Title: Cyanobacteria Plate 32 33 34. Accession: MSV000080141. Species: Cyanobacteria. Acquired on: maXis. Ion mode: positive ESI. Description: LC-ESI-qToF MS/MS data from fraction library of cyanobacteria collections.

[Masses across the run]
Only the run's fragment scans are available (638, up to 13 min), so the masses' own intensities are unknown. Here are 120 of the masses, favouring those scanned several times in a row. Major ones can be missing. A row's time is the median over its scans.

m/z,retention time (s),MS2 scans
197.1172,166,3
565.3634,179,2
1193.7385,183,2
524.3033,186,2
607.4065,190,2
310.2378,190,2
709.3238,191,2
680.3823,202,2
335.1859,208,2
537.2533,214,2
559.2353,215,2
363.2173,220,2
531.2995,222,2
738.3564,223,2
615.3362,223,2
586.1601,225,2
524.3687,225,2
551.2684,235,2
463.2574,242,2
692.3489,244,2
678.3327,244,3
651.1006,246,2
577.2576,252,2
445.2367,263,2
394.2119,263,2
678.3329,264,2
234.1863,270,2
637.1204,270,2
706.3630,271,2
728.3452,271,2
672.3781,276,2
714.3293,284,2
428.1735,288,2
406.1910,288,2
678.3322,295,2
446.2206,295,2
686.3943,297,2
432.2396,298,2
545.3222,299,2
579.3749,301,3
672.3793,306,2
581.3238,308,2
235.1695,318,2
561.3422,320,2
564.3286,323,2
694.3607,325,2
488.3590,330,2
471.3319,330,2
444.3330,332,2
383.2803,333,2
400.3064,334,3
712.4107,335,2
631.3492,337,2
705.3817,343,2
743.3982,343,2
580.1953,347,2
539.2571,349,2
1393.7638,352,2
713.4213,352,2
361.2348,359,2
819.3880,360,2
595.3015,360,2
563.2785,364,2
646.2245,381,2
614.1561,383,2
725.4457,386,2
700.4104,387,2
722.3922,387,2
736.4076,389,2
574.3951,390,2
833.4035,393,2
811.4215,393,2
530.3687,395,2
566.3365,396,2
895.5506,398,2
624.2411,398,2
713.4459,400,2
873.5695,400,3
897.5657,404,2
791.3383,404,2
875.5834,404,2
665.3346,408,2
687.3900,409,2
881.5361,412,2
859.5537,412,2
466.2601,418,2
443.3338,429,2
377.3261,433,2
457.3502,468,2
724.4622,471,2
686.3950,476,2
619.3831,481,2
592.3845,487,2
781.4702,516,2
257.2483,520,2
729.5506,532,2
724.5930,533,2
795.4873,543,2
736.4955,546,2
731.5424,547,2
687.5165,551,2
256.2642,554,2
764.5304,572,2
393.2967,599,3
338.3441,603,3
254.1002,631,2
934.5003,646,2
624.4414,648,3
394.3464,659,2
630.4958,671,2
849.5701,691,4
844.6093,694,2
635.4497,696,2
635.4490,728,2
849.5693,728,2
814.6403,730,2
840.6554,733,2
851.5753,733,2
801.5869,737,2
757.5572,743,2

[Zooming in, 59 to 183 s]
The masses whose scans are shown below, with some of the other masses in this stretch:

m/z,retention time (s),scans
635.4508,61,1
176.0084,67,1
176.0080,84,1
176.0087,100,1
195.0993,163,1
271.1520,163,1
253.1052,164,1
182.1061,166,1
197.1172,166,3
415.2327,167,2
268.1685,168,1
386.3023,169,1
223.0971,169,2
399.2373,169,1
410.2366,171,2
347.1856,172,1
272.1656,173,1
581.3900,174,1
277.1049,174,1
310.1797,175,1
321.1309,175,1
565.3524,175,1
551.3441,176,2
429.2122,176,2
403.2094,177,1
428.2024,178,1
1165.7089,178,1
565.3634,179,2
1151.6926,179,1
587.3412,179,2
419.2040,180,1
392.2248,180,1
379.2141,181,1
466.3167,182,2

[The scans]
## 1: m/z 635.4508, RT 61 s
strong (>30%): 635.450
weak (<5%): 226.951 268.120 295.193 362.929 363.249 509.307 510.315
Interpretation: Ion formula probably C35H64NaO8+. (p = 0.52).
Peak formulas, by exact mass: 635.450: C35H64NaO8+ precursor; 509.307: C26H46NaO8+; 363.249: C20H36NaO4+

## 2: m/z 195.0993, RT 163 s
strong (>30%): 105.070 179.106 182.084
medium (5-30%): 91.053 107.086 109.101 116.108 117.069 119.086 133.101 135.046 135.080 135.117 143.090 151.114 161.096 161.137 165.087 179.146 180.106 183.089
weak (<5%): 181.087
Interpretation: Ion formula probably C9H16NaO3+. Another ion of the same compound would help confirm this. Much of the strong signal is not assigned to this ion.

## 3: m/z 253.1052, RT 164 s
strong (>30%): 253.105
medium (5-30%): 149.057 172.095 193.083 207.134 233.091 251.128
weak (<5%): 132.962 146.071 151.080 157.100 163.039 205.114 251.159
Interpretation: Ion formula probably C11H18NaO5+. This scan alone may not settle the call.

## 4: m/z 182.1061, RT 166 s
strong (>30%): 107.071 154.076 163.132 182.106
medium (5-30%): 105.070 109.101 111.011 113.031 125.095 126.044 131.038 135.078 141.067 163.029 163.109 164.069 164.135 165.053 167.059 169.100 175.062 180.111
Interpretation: Mass differences fit C4H8 to 126.044. Low-mass fragments fit 109.101 C8H13+, 105.070 C8H9+. No formula scored well. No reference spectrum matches.

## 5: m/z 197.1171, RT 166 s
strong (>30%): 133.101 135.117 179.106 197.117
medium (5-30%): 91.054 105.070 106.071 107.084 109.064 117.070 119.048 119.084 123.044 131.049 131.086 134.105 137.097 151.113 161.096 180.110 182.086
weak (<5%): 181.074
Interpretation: [M+H]+ of C11H16O3, probably Loliolide, CC1(C)CC(O)CC2(C)OC(=O)C=C12. (p = 0.81). Class: Benzofurans.
Ranked candidates for C11H16O3 [M+H]+: Loliolide, CC1(C)CC(O)CC2(C)OC(=O)C=C12 0.81; something else 0.19
Peak formulas, by exact mass: 197.117: C11H17O3+ precursor; 179.106: C11H15O2+ (H2O lost); 161.096: C11H13O+ (2 H2O lost); 135.117: C10H15+ (CH2O3 lost); 133.101: C10H13+ (CH2O2 + H2O lost); 131.086: C10H11+; 131.049: C9H7O+; 123.044: C7H7O2+ (C4H10O lost); 117.070: C9H9+; 109.064: C7H9O+ (C4H8O2 lost); 105.070: C8H9+ (C3H8O3 lost); 91.054: C7H7+

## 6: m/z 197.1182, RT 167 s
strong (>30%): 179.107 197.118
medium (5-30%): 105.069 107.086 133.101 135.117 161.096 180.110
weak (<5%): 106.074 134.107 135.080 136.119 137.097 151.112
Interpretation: C11H16O3, seen as [M+H]+. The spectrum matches Loliolide, CC1(C)CC(O)CC2(C)OC(=O)C=C12 (MSI level 2). A positional isomer or stereoisomer could give the same spectrum. Class: Organoheterocyclic compounds > Benzofurans.
Peak formulas, by exact mass: 197.118: C11H17O3+ precursor; 179.107: C11H15O2+ (H2O lost); 161.096: C11H13O+ (2 H2O lost); 151.112: C10H15O+ (CH2O2 lost); 137.097: C9H13O+ (C2H4O2 lost); 135.117: C10H15+ (CH2O3 lost); 135.080: C9H11O+ (C2H6O2 lost); 133.101: C10H13+ (CH2O2 + H2O lost); 107.086: C8H11+ (C3H6O3 lost); 105.069: C8H9+ (C3H8O3 lost)

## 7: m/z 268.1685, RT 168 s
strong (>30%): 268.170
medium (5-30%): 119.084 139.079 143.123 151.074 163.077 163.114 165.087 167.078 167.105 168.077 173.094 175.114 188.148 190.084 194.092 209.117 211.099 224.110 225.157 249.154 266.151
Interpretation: Ion formula probably C18H22NO+. This scan alone may not settle the call.

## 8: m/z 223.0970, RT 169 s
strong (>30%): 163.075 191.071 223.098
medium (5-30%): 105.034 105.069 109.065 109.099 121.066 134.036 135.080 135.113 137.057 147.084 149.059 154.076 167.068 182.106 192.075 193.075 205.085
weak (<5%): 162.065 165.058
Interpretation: The ion is C12H15O4+. (p = 1.00).
Peak formulas, by exact mass: 223.098: C12H15O4+ precursor; 205.085: C12H13O3+ (H2O lost); 191.071: C11H11O3+ (CH4O lost); 163.075: C10H11O2+ (C2H4O2 lost); 149.059: C9H9O2+ (C3H6O2 lost); 135.080: C9H11O+ (C3H4O3 lost); 134.036: C8H6O2+•; 109.065: C7H9O+; 105.069: C8H9+; 105.034: C7H5O+

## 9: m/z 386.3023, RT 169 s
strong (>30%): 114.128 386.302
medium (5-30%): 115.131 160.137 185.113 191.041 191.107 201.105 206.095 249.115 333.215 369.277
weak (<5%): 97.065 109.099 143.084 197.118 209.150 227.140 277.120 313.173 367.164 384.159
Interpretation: Formula candidates: C20H40N3O4+ 0.86. Top candidate: [M+H]+ of C20H39N3O4. Under C20H40N3O4+: assigned ions: 197.118 C11H17O3+, 191.107 C12H15O2+, 114.128 C7H16N+. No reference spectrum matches.

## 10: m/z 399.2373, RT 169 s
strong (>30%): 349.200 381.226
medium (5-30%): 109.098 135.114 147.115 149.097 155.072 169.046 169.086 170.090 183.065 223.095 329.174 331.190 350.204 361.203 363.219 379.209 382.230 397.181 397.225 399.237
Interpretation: Ion formula probably C21H35O7+. (p = 0.85).
Peak formulas, by exact mass: 399.237: C21H35O7+ precursor; 381.226: C21H33O6+ (H2O lost); 363.219: C21H31O5+ (2 H2O lost); 349.200: C20H29O5+; 331.190: C20H27O4+; 329.174: C20H25O4+; 223.095: C12H15O4+; 183.065: C9H11O4+; 169.086: C9H13O3+; 149.097: C10H13O+

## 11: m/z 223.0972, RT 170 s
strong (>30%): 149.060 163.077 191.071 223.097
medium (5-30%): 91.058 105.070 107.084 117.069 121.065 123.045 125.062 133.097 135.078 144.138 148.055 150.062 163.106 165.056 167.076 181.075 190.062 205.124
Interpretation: Likely formula C12H14O4 ([M+H]+, ion C12H15O4+).

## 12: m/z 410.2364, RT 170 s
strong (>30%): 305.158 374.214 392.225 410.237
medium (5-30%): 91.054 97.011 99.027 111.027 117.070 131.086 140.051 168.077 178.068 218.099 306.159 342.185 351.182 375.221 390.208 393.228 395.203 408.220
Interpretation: Likely formula C22H35NO4S ([M+H]+, ion C22H36NO4S+). (p = 0.88).
Peak formulas, by exact mass: 410.237: C22H36NO4S+ precursor; 392.225: C22H34NO3S+ (H2O lost); 375.221: C22H33NO2S+•; 374.214: C22H32NO2S+ (2 H2O lost); 342.185: C18H30O4S+•; 305.158: C18H25O2S+; 218.099: C13H16NS+; 178.068: C10H12NS+; 168.077: C9H12O3+•; 131.086: C10H11+; 117.070: C9H9+; 111.027: C6H7S+; 99.027: C5H7S+; 97.011: C5H5S+; 91.054: C7H7+

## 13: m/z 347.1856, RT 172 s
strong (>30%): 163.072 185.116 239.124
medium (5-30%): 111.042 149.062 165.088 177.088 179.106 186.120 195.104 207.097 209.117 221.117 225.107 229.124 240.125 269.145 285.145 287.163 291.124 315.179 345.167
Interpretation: The ion is C20H27O5+. This scan alone may not settle the call. Much of the strong signal is not assigned to this ion.

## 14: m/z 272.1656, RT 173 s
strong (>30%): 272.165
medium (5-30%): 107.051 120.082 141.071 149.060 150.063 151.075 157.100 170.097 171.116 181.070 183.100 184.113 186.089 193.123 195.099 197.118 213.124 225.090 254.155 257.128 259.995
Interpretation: Likely formula C17H21NO2 ([M+H]+, ion C17H22NO2+).

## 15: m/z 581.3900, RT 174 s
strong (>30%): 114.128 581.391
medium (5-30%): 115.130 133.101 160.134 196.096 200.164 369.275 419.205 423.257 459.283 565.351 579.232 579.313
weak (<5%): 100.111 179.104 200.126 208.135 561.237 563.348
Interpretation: Low-mass fragments fit 133.101 C10H13+, 114.128 C7H16N+. No formula scored well. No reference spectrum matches.

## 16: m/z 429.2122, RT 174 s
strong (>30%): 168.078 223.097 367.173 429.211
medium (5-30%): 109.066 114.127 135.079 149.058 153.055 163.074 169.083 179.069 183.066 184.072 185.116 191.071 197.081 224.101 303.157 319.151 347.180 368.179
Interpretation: Low-mass fragments fit 114.127 C7H16N+. No formula scored well. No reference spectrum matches.

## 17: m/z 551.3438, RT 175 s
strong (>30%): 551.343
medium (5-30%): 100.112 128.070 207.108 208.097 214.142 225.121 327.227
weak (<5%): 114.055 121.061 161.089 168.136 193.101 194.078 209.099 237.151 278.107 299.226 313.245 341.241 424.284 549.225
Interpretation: Low-mass fragments fit 114.055 C5H8NO2+, 100.112 C6H14N+. No formula scored well. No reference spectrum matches.

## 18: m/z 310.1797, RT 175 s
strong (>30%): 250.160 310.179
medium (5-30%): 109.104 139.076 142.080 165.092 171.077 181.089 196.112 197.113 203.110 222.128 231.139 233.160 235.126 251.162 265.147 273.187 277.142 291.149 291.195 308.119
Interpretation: Ion formula probably C20H24NO2+. (p = 0.82).
Peak formulas, by exact mass: 310.179: C20H24NO2+ precursor; 265.147: C18H19NO+•; 250.160: C18H20N+ (C2H4O2 lost); 231.139: C15H19O2+ (C5H5N lost); 222.128: C16H16N+ (C4H8O2 lost); 196.112: C14H14N+; 181.089: C13H11N+•; 165.092: C10H13O2+; 139.076: C8H11O2+

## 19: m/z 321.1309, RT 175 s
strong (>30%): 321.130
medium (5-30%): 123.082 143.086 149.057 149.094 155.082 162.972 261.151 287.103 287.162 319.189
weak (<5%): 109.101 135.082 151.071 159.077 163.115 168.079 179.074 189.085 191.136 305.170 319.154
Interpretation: Ion formula probably C15H22NaO6+. This scan alone may not settle the call.

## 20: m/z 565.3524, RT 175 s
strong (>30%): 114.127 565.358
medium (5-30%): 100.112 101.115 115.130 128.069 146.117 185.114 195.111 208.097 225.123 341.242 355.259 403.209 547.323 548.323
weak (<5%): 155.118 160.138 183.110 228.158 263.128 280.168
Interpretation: Mass differences fit NH3 to 548.323. Low-mass fragments fit 114.127 C7H16N+, 100.112 C6H14N+. No formula scored well. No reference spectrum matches.

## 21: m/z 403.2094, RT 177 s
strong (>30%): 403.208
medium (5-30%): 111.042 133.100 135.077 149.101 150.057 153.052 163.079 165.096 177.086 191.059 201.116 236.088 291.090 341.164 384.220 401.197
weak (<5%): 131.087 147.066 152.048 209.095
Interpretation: The ion is C21H32NaO6+. Another ion of the same compound would help confirm this.

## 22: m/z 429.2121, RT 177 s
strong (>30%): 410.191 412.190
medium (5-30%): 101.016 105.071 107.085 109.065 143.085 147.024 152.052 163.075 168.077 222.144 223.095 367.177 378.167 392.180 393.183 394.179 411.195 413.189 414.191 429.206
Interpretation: Low-mass fragments fit 109.065 C7H9O+, 105.071 C8H9+. No formula scored well. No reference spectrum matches.

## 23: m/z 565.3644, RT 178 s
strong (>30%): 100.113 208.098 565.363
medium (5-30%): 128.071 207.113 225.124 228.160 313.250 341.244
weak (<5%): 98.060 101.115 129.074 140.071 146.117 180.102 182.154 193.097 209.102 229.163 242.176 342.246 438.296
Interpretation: Low-mass fragments fit 140.071 C7H10NO2+, 128.071 C6H10NO2+, 100.113 C6H14N+. No formula scored well. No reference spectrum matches.

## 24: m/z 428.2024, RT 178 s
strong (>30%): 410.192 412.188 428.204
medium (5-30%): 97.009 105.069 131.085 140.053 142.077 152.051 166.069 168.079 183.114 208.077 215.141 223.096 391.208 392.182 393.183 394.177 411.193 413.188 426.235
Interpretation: Mass differences fit H2O to 410.192, 2 H2O to 392.182. Low-mass fragments fit 131.085 C10H11+, 105.069 C8H9+. No formula scored well. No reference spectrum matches.

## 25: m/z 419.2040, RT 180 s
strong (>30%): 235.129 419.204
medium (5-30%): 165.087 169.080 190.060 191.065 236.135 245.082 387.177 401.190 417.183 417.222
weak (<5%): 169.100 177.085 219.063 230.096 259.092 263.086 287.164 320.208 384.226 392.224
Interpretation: Ion formula probably C21H32NaO7+. Another ion of the same compound would help confirm this.

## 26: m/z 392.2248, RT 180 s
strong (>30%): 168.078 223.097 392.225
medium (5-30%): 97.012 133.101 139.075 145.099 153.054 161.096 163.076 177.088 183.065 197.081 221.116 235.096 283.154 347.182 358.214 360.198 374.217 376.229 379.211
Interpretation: Mass differences fit CH4O to 360.198. Low-mass fragments fit 133.101 C10H13+. No formula scored well. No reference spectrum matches.

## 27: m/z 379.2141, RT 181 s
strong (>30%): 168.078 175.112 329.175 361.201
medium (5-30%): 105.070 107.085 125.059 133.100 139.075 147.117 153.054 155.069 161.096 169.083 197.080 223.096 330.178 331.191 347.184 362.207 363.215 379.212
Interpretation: Ion formula probably C21H31O6+. Another ion of the same compound would help confirm this. (p = 0.83).
Peak formulas, by exact mass: 379.212: C21H31O6+ precursor; 361.201: C21H29O5+ (H2O lost); 347.184: C20H27O5+ (CH4O lost); 331.191: C20H27O4+ (CH4O2 lost); 329.175: C20H25O4+; 223.096: C12H15O4+; 197.080: C10H13O4+; 175.112: C12H15O+; 168.078: C9H12O3+•; 161.096: C11H13O+; 153.054: C8H9O3+; 147.117: C11H15+; 139.075: C8H11O2+; 133.100: C10H13+; 125.059: C7H9O2+; 107.085: C8H11+; 105.070: C8H9+

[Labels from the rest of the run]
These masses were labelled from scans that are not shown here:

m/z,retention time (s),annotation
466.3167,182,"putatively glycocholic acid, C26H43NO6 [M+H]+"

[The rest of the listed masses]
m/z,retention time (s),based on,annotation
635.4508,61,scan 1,tentatively C35H64NaO8+
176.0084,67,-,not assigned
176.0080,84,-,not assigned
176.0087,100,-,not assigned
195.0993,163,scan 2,tentatively C9H16NaO3+ (the spectrum may be mixed)
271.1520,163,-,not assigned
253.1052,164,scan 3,tentatively C11H18NaO5+
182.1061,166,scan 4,not assigned
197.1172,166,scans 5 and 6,"likely Loliolide, C11H16O3 [M+H]+"
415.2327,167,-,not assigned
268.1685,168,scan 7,tentatively C18H22NO+
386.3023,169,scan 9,not assigned
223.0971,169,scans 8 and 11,probably C12H14O4 [M+H]+
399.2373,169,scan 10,tentatively C21H35O7+
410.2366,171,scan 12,probably C22H35NO4S [M+H]+
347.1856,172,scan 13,probably C20H27O5+ (the spectrum may be mixed)
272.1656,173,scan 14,probably C17H21NO2 [M+H]+
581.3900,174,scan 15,not assigned
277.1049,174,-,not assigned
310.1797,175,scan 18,tentatively C20H24NO2+
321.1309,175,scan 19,tentatively C15H22NaO6+
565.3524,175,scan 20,not assigned
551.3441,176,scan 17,not assigned
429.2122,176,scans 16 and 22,not assigned
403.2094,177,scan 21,probably C21H32NaO6+
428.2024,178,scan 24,not assigned
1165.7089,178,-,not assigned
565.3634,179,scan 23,not assigned
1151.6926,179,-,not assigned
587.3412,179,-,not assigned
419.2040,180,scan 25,tentatively C21H32NaO7+
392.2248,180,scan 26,not assigned
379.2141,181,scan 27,tentatively C21H31O6+